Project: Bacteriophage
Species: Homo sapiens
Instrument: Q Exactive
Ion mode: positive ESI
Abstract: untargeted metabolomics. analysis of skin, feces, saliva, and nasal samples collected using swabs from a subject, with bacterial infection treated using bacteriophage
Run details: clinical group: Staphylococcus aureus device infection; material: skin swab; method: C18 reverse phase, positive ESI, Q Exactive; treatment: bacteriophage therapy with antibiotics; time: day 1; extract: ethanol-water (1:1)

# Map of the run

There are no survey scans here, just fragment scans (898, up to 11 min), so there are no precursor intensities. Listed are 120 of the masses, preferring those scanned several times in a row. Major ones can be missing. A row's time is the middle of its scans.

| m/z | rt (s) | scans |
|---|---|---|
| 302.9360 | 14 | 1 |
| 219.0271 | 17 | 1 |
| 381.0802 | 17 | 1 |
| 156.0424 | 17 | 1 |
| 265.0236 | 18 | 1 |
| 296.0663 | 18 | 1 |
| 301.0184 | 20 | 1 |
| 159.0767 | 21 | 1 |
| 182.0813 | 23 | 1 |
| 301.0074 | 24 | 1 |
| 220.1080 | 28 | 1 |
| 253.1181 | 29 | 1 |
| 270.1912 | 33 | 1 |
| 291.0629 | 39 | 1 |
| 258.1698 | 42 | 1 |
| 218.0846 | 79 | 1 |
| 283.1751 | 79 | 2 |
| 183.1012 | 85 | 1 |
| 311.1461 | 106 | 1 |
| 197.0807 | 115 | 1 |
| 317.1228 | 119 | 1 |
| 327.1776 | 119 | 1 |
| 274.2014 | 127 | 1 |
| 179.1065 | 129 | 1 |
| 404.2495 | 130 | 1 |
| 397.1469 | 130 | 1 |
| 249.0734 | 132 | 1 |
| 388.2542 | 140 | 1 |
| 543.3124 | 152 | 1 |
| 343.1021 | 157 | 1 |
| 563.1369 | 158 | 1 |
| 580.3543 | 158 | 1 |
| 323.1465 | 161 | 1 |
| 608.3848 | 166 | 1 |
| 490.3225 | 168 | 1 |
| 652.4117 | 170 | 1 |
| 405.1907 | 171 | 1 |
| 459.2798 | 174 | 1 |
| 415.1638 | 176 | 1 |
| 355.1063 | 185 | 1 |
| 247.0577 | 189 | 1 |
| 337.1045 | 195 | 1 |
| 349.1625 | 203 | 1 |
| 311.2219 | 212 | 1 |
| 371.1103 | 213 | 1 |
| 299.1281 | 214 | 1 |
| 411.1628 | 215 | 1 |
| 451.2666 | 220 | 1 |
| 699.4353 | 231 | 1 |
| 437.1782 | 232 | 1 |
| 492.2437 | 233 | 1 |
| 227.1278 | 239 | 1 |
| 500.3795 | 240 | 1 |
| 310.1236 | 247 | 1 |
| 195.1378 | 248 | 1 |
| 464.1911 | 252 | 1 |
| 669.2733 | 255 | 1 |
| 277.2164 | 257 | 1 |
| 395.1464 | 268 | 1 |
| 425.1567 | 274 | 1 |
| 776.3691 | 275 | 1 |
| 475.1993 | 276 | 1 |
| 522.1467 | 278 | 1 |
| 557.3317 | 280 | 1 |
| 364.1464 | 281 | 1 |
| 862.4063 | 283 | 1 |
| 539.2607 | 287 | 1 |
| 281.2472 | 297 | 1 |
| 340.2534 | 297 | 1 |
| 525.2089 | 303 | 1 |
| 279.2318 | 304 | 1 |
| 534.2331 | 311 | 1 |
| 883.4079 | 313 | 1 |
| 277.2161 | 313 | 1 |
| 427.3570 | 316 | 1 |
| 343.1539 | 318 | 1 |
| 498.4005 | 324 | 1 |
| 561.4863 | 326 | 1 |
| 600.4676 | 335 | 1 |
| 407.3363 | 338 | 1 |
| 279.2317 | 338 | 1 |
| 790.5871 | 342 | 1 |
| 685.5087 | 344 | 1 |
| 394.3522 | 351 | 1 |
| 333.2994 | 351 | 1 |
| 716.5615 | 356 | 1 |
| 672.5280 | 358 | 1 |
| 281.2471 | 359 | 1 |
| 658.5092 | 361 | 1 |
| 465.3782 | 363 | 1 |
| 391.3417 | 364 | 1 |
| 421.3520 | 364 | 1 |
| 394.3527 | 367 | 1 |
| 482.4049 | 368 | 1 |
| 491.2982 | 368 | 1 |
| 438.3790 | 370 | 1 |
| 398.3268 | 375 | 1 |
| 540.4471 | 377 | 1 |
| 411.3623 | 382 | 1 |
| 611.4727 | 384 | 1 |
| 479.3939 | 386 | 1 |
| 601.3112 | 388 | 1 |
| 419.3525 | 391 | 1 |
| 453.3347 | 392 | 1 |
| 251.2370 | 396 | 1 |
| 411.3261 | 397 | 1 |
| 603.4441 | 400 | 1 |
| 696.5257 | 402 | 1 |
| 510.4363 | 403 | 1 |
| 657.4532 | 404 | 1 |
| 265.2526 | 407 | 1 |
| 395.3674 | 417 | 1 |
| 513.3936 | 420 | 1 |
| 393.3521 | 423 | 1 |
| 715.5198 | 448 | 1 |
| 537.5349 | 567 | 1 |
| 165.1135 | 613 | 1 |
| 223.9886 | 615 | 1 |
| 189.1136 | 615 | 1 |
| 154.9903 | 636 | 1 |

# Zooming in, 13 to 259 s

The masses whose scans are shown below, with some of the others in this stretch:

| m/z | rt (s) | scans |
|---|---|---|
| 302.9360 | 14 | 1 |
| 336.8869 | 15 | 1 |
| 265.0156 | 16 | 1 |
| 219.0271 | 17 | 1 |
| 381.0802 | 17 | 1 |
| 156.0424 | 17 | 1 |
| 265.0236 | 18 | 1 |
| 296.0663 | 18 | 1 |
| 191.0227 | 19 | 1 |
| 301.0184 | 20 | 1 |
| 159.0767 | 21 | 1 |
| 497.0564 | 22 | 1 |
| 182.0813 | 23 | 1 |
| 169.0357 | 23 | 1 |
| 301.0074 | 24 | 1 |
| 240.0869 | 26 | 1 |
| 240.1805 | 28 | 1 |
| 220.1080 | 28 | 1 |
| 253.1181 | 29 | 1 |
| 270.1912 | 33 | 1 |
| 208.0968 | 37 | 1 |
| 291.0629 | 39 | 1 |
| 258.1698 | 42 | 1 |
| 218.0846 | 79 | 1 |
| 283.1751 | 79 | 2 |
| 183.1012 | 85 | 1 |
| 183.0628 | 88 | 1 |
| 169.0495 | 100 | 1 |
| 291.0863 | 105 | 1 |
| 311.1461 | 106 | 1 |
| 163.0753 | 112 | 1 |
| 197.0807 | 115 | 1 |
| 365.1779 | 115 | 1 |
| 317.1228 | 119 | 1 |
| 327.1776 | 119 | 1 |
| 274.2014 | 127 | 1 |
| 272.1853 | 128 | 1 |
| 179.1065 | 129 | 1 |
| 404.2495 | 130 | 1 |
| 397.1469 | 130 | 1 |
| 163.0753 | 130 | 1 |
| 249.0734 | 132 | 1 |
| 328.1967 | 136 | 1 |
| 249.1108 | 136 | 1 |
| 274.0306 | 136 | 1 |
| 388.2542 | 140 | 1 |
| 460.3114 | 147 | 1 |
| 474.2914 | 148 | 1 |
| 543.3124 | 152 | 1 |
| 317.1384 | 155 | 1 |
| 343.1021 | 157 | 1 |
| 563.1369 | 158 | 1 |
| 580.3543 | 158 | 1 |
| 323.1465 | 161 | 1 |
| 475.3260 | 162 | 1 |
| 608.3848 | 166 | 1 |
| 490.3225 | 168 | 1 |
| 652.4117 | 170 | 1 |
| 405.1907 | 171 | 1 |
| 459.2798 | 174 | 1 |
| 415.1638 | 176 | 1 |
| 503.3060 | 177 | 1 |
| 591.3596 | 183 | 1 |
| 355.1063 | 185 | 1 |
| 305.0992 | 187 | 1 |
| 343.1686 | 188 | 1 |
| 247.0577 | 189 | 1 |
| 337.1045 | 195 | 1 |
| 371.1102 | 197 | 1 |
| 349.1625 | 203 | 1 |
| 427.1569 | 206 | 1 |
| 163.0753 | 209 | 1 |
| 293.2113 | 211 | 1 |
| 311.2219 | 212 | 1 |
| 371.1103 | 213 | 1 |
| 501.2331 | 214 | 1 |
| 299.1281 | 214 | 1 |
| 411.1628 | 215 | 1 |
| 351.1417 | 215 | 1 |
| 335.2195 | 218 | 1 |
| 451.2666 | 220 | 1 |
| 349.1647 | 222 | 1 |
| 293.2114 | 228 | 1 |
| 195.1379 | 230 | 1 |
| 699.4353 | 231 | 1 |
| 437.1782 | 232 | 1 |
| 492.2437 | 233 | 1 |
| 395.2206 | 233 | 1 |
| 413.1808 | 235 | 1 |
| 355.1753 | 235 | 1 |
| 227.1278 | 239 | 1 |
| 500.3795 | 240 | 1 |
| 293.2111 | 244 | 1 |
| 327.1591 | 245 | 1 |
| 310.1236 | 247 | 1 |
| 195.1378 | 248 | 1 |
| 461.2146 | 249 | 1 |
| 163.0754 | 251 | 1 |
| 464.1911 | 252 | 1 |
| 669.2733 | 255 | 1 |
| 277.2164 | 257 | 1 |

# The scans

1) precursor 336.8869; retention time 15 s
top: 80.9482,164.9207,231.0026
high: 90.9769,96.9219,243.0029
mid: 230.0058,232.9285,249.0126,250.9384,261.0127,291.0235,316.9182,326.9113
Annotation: Reads as inorganic or metal-containing ion.

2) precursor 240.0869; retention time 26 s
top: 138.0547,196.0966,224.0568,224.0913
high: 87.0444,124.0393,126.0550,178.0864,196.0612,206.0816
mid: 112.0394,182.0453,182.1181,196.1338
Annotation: Ion formula probably C11H14NO5+. This scan alone may not settle the call.
Assigned peaks: 87.0444 = C4H7O2+; 112.0394 = C5H6NO2+; 124.0393 = C6H6NO2+; 126.0550 = C6H8NO2+; 138.0547 = C7H8NO2+; 178.0864 = C10H12NO2+; 182.0453 = C8H8NO4+; 196.0612 = C9H10NO4+; 196.0966 = C10H14NO3+

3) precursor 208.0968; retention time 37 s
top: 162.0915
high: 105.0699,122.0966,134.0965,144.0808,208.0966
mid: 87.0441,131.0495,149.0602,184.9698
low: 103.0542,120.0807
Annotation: Ion C11H14NO3+, likely [M+H]+ of C11H13NO3; structure open. Likely class: Carboxylic acids and derivatives.
Assigned peaks: 87.0441 = C4H7O2+; 103.0542 = C8H7+; 105.0699 = C8H9+; 120.0807 = C8H10N+; 122.0966 = C8H12N+; 131.0495 = C9H7O+; 134.0965 = C9H12N+; 144.0808 = C10H10N+; 149.0602 = C9H9O2+; 162.0915 = C10H12NO+; 208.0966 = C11H14NO3+ (precursor)

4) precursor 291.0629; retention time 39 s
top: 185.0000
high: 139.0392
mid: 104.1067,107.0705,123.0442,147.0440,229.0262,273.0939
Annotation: Ion formula probably C12H16ClO6+.
Assigned peaks: 107.0705 = C4H11O3+; 123.0442 = C7H7O2+; 139.0392 = C7H7O3+; 147.0440 = C9H7O2+; 185.0000 = C8H6ClO3+; 229.0262 = C10H10ClO4+
Possible structures for C12H15ClO6 [M+H]+ (probability): 0.09 methyl 4-chloro-2,5-bis(methoxymethoxy)benzoate, COCOc1cc(C(=O)OC)c(OCOC)cc1Cl; 0.06 methyl 5-chloro-2,4-bis(methoxymethoxy)benzoate, COCOc1cc(OCOC)c(C(=O)OC)cc1Cl; 0.03 COCCOCOc1cc(O)c(C(C)=O)c(O)c1Cl (in silico); 0.82 something else

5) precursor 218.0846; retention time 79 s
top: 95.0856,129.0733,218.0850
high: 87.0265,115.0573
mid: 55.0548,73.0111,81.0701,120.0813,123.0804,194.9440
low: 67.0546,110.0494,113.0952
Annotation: The ion is C9H16NO3S+.
Assigned peaks: 55.0548 = C4H7+; 67.0546 = C5H7+; 73.0111 = C3H5S+; 81.0701 = C6H9+; 87.0265 = C4H7S+; 95.0856 = C7H11+; 113.0952 = C7H13O+; 115.0573 = C6H11S+; 120.0813 = C8H10N+; 123.0804 = C8H11O+; 129.0733 = C7H13S+; 218.0850 = C9H16NO3S+ (precursor)

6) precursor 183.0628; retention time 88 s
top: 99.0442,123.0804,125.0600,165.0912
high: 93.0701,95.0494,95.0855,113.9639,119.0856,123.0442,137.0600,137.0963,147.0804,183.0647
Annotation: Low-mass fragments fit 99.0442 C5H7O2+.

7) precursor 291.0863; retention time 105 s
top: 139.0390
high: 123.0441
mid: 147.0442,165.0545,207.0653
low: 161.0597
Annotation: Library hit: epicatechin; C15H14O6; [M+H]+; c1c(O)cc2c(c1O)CC(O)C(c1ccc(O)c(O)c1)O2. Alternative with the same formula: 3`,4,4`,5,7-Pentahydroxyflavan (Oc1cc(O)c2c(c1)OC(c1ccc(O)c(O)c1)CC2O).
Assigned peaks: 123.0441 = C7H7O2+; 139.0390 = C7H7O3+; 147.0442 = C9H7O2+; 161.0597 = C10H9O2+; 165.0545 = C9H9O3+; 207.0653 = C11H11O4+

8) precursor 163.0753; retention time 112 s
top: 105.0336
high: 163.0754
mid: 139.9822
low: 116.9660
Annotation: The ion is C10H11O2+.
Assigned peaks: 105.0336 = C7H5O+; 163.0754 = C10H11O2+ (precursor)

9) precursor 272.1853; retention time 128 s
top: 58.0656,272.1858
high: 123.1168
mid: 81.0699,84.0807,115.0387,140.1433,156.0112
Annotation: Ion C14H26NO4+, likely [M+H]+ of C14H25NO4; structure open.
Assigned peaks: 58.0656 = C3H8N+; 81.0699 = C6H9+; 84.0807 = C5H10N+; 115.0387 = C5H7O3+; 123.1168 = C9H15+; 140.1433 = C9H18N+; 272.1858 = C14H26NO4+ (precursor)
Possible structures for C14H25NO4 [M+H]+ (probability): 0.25 COC(=O)CCC(=O)OC1CC(C)(C)NC(C)(C)C1; 0.23 CC1(C)CC(OC(=O)CCCC(=O)O)CC(C)(C)N1; 0.04 CC(CC(=O)OC1CC(C)(C)NC(C)(C)C1)C(=O)O; 0.48 something else

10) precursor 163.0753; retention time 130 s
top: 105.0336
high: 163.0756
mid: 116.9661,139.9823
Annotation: The ion is C10H11O2+.
Assigned peaks: 105.0336 = C7H5O+; 163.0756 = C10H11O2+ (precursor)
Possible structures for C10H10O2 [M+H]+ (probability): 0.20 Allyl benzoate, C=CCOC(=O)c1ccccc1; 0.17 Benzoylacetone, CC(=O)CC(=O)c1ccccc1; 0.63 something else

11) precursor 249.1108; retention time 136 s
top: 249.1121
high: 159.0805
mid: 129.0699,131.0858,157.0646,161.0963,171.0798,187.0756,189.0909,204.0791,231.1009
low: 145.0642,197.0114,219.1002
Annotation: The ion is C14H17O4+.
Assigned peaks: 129.0699 = C10H9+; 131.0858 = C10H11+; 145.0642 = C10H9O+; 157.0646 = C11H9O+; 159.0805 = C11H11O+; 161.0963 = C11H13O+; 171.0798 = C12H11O+; 187.0756 = C12H11O2+; 189.0909 = C12H13O2+; 204.0791 = C12H12O3+•; 231.1009 = C14H15O3+; 249.1121 = C14H17O4+ (precursor)

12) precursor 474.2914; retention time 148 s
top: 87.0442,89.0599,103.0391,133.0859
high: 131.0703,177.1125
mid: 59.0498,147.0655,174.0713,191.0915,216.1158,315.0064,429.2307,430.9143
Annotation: Ion C20H44NO11+, likely [M+NH4]+ of C20H40O11; structure open.
Assigned peaks: 59.0498 = C3H7O+; 87.0442 = C4H7O2+; 89.0599 = C4H9O2+; 103.0391 = C4H7O3+; 131.0703 = C6H11O3+; 133.0859 = C6H13O3+; 147.0655 = C6H11O4+; 177.1125 = C8H17O4+; 191.0915 = C8H15O5+
Possible structures for C20H40O11 [M+NH4]+ (probability): 0.19 CCOC(=O)COCCOCCOCCOCCOCCOCCOCCOCCO (in silico); 0.81 something else

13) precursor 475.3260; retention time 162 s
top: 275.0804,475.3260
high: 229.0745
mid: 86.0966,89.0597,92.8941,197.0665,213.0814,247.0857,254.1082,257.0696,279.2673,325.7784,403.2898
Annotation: Ion formula probably C24H44N4NaO4+. This ion alone may not settle the call.

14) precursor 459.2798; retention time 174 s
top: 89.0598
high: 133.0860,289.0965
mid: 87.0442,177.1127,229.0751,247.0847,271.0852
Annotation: [M+H]+ of C20H42O11, probably decaethylene glycol, OCCOCCOCCOCCOCCOCCOCCOCCOCCOCCO. Likely class: Organooxygen compounds.
Assigned peaks: 87.0442 = C4H7O2+; 89.0598 = C4H9O2+ from *CCOCCO; 133.0860 = C6H13O3+ from *CCOCCOCCO; 177.1127 = C8H17O4+ from *CCOCCOCCOCCO
Possible structures for C20H42O11 [M+H]+ (probability): 0.87 decaethylene glycol, OCCOCCOCCOCCOCCOCCOCCOCCOCCOCCO; 0.13 something else

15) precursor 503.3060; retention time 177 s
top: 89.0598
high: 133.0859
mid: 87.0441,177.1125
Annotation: Level 2: undecaethylene glycol | C22H46O12 | [M+H]+ | OCCOCCOCCOCCOCCOCCOCCOCCOCCOCCOCCO.
Assigned peaks: 87.0441 = C4H7O2+; 89.0598 = C4H9O2+ from *CCOCCO; 133.0859 = C6H13O3+ from *CCOCCOCCO; 177.1125 = C8H17O4+ from *CCOCCOCCOCCO

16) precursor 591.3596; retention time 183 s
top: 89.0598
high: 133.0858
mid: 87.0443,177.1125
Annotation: [M+H]+ of C26H54O14. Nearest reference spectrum HO-PEG13-OH, OCCOCCOCCOCCOCCOCCOCCOCCOCCOCCOCCOCCOCCO; the fit is partial, so an isomer is as likely.
Assigned peaks: 87.0443 = C4H7O2+; 89.0598 = C4H9O2+; 133.0858 = C6H13O3+; 177.1125 = C8H17O4+

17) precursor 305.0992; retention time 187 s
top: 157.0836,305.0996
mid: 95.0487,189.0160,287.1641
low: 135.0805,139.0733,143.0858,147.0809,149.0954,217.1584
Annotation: Ion C14H18NaO6+, likely [M+Na]+ of C14H18O6; structure open.
Assigned peaks: 95.0487 = C6H7O+; 135.0805 = C9H11O+; 139.0733 = C6H12NaO2+; 143.0858 = C11H11+; 147.0809 = C10H11O+; 149.0954 = C10H13O+; 157.0836 = C6H14NaO3+; 189.0160 = C8H6NaO4+; 305.0996 = C14H18NaO6+ (precursor)

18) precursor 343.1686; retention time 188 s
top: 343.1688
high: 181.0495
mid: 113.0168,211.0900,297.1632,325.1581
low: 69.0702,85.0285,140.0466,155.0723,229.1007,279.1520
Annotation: Ion formula probably C16H27N2O4S+.
Assigned peaks: 69.0702 = C5H9+; 85.0285 = C4H5O2+; 113.0168 = C4H5N2S+; 181.0495 = C9H9O4+; 211.0900 = C10H15N2OS+; 229.1007 = C10H17N2O2S+; 279.1520 = C15H23N2OS+; 297.1632 = C15H25N2O2S+; 325.1581 = C16H25N2O3S+; 343.1688 = C16H27N2O4S+ (precursor)

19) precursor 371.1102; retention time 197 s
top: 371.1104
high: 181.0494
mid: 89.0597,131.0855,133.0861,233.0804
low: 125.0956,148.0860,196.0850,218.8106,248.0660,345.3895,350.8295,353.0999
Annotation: Ion formula probably C18H20NaO7+.
Assigned peaks: 89.0597 = C4H9O2+; 125.0956 = C8H13O+; 131.0855 = C10H11+; 133.0861 = C6H13O3+; 181.0494 = C9H9O4+; 233.0804 = C13H13O4+; 248.0660 = C11H13NaO5+•; 353.0999 = C18H18NaO6+; 371.1104 = C18H20NaO7+ (precursor)

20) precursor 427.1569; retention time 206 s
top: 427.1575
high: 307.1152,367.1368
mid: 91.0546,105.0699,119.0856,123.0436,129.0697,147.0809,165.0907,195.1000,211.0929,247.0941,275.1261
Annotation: Ion formula probably C18H28NaO10+.
Assigned peaks: 91.0546 = C7H7+; 105.0699 = C8H9+; 119.0856 = C9H11+; 123.0436 = C7H7O2+; 129.0697 = C10H9+; 147.0809 = C10H11O+; 165.0907 = C10H13O2+; 195.1000 = C9H16NaO3+; 247.0941 = C12H16NaO4+; 275.1261 = C14H20NaO4+; 307.1152 = C14H20NaO6+; 367.1368 = C16H24NaO8+; 427.1575 = C18H28NaO10+ (precursor)
Possible structures for C18H28O10 [M+Na]+ (probability): 0.13 CC(=O)OC1(C)CCC2(O)C(C)=COC(OC3OC(CO)C(O)C(O)C3O)C12; 0.10 CC(=O)OC1(C)CC(O)C2C(C)=COC(OC3OC(CO)C(O)C(O)C3O)C21; 0.77 something else

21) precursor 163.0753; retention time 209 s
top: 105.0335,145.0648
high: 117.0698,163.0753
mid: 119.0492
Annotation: The ion is C10H11O2+.
Assigned peaks: 105.0335 = C7H5O+; 117.0698 = C9H9+; 119.0492 = C8H7O+; 145.0648 = C10H9O+; 163.0753 = C10H11O2+ (precursor)

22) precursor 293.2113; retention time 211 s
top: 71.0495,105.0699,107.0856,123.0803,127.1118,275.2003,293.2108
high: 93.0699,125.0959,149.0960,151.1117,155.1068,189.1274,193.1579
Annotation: The ion is C18H29O3+.
Assigned peaks: 71.0495 = C4H7O+; 93.0699 = C7H9+; 105.0699 = C8H9+; 107.0856 = C8H11+; 123.0803 = C8H11O+; 125.0959 = C8H13O+; 127.1118 = C8H15O+; 149.0960 = C10H13O+; 151.1117 = C10H15O+; 155.1068 = C9H15O2+; 189.1274 = C13H17O+; 193.1579 = C13H21O+; 275.2003 = C18H27O2+; 293.2108 = C18H29O3+ (precursor)

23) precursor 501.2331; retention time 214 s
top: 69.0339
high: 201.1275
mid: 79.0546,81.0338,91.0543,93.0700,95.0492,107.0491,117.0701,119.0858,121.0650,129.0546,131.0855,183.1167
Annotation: Ion C24H37O11+; neutral C24H36O11, RDBE 7; structure open.
Assigned peaks: 69.0339 = C4H5O+; 79.0546 = C6H7+; 81.0338 = C5H5O+; 91.0543 = C7H7+; 93.0700 = C7H9+; 95.0492 = C6H7O+; 107.0491 = C7H7O+; 117.0701 = C9H9+; 119.0858 = C9H11+; 121.0650 = C8H9O+; 129.0546 = C6H9O3+; 131.0855 = C10H11+; 183.1167 = C14H15+; 201.1275 = C14H17O+

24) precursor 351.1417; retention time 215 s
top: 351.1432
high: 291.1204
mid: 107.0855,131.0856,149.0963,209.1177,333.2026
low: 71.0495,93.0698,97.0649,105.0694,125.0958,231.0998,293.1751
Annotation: Ion C16H24NaO7+, likely [M+Na]+ of C16H24O7; structure open.
Assigned peaks: 71.0495 = C4H7O+; 93.0698 = C7H9+; 97.0649 = C6H9O+; 105.0694 = C8H9+; 107.0855 = C8H11+; 125.0958 = C8H13O+; 131.0856 = C10H11+; 149.0963 = C10H13O+; 209.1177 = C12H17O3+; 231.0998 = C12H16NaO3+; 291.1204 = C14H20NaO5+; 351.1432 = C16H24NaO7+ (precursor)

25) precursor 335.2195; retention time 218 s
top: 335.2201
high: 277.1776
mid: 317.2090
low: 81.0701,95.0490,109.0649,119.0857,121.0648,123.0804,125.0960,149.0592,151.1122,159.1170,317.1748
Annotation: Ion C18H32NaO4+, likely [M+Na]+ of C18H32O4; structure open.
Assigned peaks: 81.0701 = C6H9+; 95.0490 = C6H7O+; 109.0649 = C7H9O+; 119.0857 = C9H11+; 121.0648 = C8H9O+; 123.0804 = C8H11O+; 125.0960 = C8H13O+; 149.0592 = C9H9O2+; 151.1122 = C10H15O+; 159.1170 = C12H15+; 277.1776 = C15H26NaO3+; 317.2090 = C18H30NaO3+; 335.2201 = C18H32NaO4+ (precursor)

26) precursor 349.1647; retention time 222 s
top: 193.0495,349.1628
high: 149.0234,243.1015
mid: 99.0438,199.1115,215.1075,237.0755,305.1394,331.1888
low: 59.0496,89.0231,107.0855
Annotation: The ion is C19H25O6+.
Assigned peaks: 59.0496 = C3H7O+; 89.0231 = C3H5O3+; 99.0438 = C5H7O2+; 107.0855 = C8H11+; 149.0234 = C8H5O3+; 193.0495 = C10H9O4+; 199.1115 = C14H15O+; 215.1075 = C14H15O2+; 237.0755 = C12H13O5+; 243.1015 = C15H15O3+; 305.1394 = C17H21O5+; 349.1628 = C19H25O6+ (precursor)

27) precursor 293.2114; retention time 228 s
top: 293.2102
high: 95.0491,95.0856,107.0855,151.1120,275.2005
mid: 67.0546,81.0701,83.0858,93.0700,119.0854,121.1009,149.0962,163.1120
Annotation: The ion is C18H29O3+.
Assigned peaks: 67.0546 = C5H7+; 81.0701 = C6H9+; 83.0858 = C6H11+; 93.0700 = C7H9+; 95.0491 = C6H7O+; 95.0856 = C7H11+; 107.0855 = C8H11+; 119.0854 = C9H11+; 121.1009 = C9H13+; 149.0962 = C10H13O+; 151.1120 = C10H15O+; 163.1120 = C11H15O+; 275.2005 = C18H27O2+; 293.2102 = C18H29O3+ (precursor)

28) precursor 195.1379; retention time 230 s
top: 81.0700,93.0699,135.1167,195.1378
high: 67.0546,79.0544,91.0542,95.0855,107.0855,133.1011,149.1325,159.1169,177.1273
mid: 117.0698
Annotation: The ion is C12H19O2+.
Assigned peaks: 67.0546 = C5H7+; 79.0544 = C6H7+; 81.0700 = C6H9+; 91.0542 = C7H7+; 93.0699 = C7H9+; 95.0855 = C7H11+; 107.0855 = C8H11+; 117.0698 = C9H9+; 133.1011 = C10H13+; 135.1167 = C10H15+; 149.1325 = C11H17+; 159.1169 = C12H15+; 177.1273 = C12H17O+; 195.1378 = C12H19O2+ (precursor)

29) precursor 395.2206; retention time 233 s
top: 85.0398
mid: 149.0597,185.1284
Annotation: Formula candidates: C17H35N2O6S+ 0.73. If C17H35N2O6S+: assigned product ions: 185.1284 C9H17N2O2+, 149.0597 C9H9O2+, 85.0398 C3H5N2O+.

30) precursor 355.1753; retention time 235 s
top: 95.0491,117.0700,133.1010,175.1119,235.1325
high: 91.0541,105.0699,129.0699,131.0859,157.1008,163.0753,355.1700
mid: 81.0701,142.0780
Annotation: Ion C18H27O7+, likely [M+H]+ of C18H26O7; structure open.
Assigned peaks: 81.0701 = C6H9+; 91.0541 = C7H7+; 95.0491 = C6H7O+; 105.0699 = C8H9+; 117.0700 = C9H9+; 129.0699 = C10H9+; 131.0859 = C10H11+; 133.1010 = C10H13+; 142.0780 = C11H10+•; 157.1008 = C12H13+; 163.0753 = C10H11O2+; 175.1119 = C12H15O+; 235.1325 = C14H19O3+

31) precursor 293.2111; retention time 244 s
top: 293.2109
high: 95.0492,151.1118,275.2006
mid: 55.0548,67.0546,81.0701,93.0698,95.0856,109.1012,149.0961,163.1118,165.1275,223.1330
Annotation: The ion is C18H29O3+.
Assigned peaks: 55.0548 = C4H7+; 67.0546 = C5H7+; 81.0701 = C6H9+; 93.0698 = C7H9+; 95.0492 = C6H7O+; 95.0856 = C7H11+; 109.1012 = C8H13+; 149.0961 = C10H13O+; 151.1118 = C10H15O+; 163.1118 = C11H15O+; 165.1275 = C11H17O+; 223.1330 = C13H19O3+; 275.2006 = C18H27O2+; 293.2109 = C18H29O3+ (precursor)

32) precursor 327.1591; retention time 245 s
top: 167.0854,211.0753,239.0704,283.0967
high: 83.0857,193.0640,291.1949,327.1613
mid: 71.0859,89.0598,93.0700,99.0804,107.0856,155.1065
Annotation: Ion C20H23O4+, likely [M+H]+ of C20H22O4; structure open.
Assigned peaks: 71.0859 = C5H11+; 83.0857 = C6H11+; 93.0700 = C7H9+; 99.0804 = C6H11O+; 107.0856 = C8H11+; 155.1065 = C9H15O2+; 167.0854 = C13H11+; 193.0640 = C14H9O+; 211.0753 = C14H11O2+; 239.0704 = C15H11O3+; 283.0967 = C17H15O4+; 327.1613 = C20H23O4+ (precursor)

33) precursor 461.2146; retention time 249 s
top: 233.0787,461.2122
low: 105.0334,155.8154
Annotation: The ion is C23H34NaO8+.
Assigned peaks: 105.0334 = C7H5O+; 233.0787 = C11H14NaO4+; 461.2122 = C23H34NaO8+ (precursor)

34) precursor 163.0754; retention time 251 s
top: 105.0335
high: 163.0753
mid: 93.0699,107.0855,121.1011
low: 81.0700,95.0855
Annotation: The ion is C10H11O2+.
Assigned peaks: 81.0700 = C6H9+; 93.0699 = C7H9+; 105.0335 = C7H5O+; 107.0855 = C8H11+; 163.0753 = C10H11O2+ (precursor)

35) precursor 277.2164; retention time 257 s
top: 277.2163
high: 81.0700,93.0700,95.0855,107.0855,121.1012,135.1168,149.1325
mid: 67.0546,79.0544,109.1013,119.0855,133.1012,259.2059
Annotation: The ion is C18H29O2+.
Assigned peaks: 67.0546 = C5H7+; 79.0544 = C6H7+; 81.0700 = C6H9+; 93.0700 = C7H9+; 95.0855 = C7H11+; 107.0855 = C8H11+; 109.1013 = C8H13+; 119.0855 = C9H11+; 121.1012 = C9H13+; 133.1012 = C10H13+; 135.1168 = C10H15+; 149.1325 = C11H17+; 259.2059 = C18H27O+; 277.2163 = C18H29O2+ (precursor)

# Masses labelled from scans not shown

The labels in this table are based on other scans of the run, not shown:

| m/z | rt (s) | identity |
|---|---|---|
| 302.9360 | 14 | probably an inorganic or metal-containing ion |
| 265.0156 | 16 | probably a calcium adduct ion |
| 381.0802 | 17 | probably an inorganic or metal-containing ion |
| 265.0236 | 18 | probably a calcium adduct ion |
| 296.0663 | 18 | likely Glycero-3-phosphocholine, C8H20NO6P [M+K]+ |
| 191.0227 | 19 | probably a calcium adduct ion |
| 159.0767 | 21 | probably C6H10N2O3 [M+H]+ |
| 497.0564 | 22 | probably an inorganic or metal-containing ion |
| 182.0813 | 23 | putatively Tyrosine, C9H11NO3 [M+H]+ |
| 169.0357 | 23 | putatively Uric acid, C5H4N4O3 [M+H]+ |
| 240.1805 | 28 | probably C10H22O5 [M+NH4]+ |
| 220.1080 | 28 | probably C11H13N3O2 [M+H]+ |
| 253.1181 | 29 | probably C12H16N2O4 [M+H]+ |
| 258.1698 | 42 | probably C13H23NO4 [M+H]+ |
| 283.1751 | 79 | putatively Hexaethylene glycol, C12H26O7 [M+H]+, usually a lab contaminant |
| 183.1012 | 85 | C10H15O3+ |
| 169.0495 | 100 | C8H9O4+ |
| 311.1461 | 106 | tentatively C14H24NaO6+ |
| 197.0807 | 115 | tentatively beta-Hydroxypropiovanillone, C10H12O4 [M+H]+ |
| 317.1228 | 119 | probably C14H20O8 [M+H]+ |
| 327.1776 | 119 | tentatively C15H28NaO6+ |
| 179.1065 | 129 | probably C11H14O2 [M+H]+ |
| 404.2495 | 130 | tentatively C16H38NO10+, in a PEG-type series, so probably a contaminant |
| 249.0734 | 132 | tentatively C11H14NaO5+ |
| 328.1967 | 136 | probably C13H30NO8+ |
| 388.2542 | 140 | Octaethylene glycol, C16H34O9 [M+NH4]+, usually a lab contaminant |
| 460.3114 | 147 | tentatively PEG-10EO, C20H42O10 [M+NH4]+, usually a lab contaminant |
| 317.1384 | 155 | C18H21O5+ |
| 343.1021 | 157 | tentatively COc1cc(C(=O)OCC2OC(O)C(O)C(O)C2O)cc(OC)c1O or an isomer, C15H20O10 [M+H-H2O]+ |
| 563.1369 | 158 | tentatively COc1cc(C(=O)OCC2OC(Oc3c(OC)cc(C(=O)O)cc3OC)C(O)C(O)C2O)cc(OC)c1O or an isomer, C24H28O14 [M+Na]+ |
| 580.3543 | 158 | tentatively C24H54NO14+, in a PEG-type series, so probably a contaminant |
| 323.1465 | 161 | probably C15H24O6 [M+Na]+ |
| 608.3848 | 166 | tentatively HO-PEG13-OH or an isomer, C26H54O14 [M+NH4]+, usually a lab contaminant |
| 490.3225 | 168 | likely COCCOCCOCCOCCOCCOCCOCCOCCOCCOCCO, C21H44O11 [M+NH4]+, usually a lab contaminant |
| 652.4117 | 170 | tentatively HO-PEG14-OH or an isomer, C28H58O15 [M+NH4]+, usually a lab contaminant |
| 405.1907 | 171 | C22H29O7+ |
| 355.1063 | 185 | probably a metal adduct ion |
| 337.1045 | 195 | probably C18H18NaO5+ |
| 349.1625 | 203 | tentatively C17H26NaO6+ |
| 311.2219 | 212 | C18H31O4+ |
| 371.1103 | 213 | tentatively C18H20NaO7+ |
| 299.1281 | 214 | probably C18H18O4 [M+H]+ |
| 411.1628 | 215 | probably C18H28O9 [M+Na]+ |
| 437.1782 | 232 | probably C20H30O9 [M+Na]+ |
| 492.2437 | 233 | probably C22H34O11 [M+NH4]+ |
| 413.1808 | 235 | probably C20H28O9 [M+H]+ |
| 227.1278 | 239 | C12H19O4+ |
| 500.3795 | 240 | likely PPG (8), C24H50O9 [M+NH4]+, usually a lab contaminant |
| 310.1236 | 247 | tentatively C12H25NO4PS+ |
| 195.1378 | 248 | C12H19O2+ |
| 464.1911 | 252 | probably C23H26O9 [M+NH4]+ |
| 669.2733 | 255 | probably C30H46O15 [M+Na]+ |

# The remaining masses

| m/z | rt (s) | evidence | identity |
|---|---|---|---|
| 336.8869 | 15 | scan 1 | probably an inorganic or metal-containing ion |
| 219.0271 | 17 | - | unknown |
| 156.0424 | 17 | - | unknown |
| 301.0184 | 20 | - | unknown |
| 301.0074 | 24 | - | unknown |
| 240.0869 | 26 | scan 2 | tentatively C11H14NO5+ |
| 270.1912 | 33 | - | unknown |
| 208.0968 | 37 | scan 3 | probably C11H13NO3 [M+H]+ |
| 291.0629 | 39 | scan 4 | tentatively C12H16ClO6+ |
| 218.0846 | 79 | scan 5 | C9H16NO3S+ |
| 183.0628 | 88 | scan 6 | unknown |
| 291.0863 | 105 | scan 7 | putatively epicatechin or an isomer, C15H14O6 [M+H]+ |
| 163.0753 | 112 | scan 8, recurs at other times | C10H11O2+ (perhaps background, or a peak's tail) |
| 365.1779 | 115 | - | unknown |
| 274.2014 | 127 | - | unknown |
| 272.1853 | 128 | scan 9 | probably C14H25NO4 [M+H]+ |
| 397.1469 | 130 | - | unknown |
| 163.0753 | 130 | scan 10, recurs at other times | C10H11O2+ (perhaps background, or a peak's tail) |
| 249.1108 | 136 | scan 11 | C14H17O4+ |
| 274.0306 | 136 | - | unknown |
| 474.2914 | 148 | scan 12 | probably C20H40O11 [M+NH4]+ |
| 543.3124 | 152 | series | probably an ethoxylated polymer, in a series with steps of C2H4O |
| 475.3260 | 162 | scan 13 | tentatively C24H44N4NaO4+ |
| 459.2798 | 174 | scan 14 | likely decaethylene glycol, C20H42O11 [M+H]+, usually a lab contaminant |
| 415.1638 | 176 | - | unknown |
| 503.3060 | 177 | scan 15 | putatively undecaethylene glycol, C22H46O12 [M+H]+, usually a lab contaminant |
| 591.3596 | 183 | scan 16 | tentatively HO-PEG13-OH or an isomer, C26H54O14 [M+H]+, usually a lab contaminant |
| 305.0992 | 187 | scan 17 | probably C14H18O6 [M+Na]+ |
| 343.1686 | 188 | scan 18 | tentatively C16H27N2O4S+ |
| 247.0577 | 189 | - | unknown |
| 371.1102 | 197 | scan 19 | tentatively C18H20NaO7+ |
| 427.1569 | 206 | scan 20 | tentatively C18H28NaO10+ |
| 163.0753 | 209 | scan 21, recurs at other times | C10H11O2+ (perhaps background, or a peak's tail) |
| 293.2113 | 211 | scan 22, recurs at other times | C18H29O3+ (perhaps background, or a peak's tail) |
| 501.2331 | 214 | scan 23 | C24H37O11+ |
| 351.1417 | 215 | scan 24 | probably C16H24O7 [M+Na]+ |
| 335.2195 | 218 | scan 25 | probably C18H32O4 [M+Na]+ |
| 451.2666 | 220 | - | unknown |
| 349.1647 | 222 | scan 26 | C19H25O6+ |
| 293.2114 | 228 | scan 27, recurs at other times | C18H29O3+ (perhaps background, or a peak's tail) |
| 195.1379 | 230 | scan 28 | C12H19O2+ |
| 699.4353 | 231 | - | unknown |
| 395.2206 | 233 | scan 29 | unknown |
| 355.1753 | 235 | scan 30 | probably C18H26O7 [M+H]+ |
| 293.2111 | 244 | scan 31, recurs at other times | C18H29O3+ (perhaps background, or a peak's tail) |
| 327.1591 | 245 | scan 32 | probably C20H22O4 [M+H]+ |
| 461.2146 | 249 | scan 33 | C23H34NaO8+ |
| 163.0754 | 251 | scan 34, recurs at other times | C10H11O2+ (perhaps background, or a peak's tail) |
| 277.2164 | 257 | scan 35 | C18H29O2+ |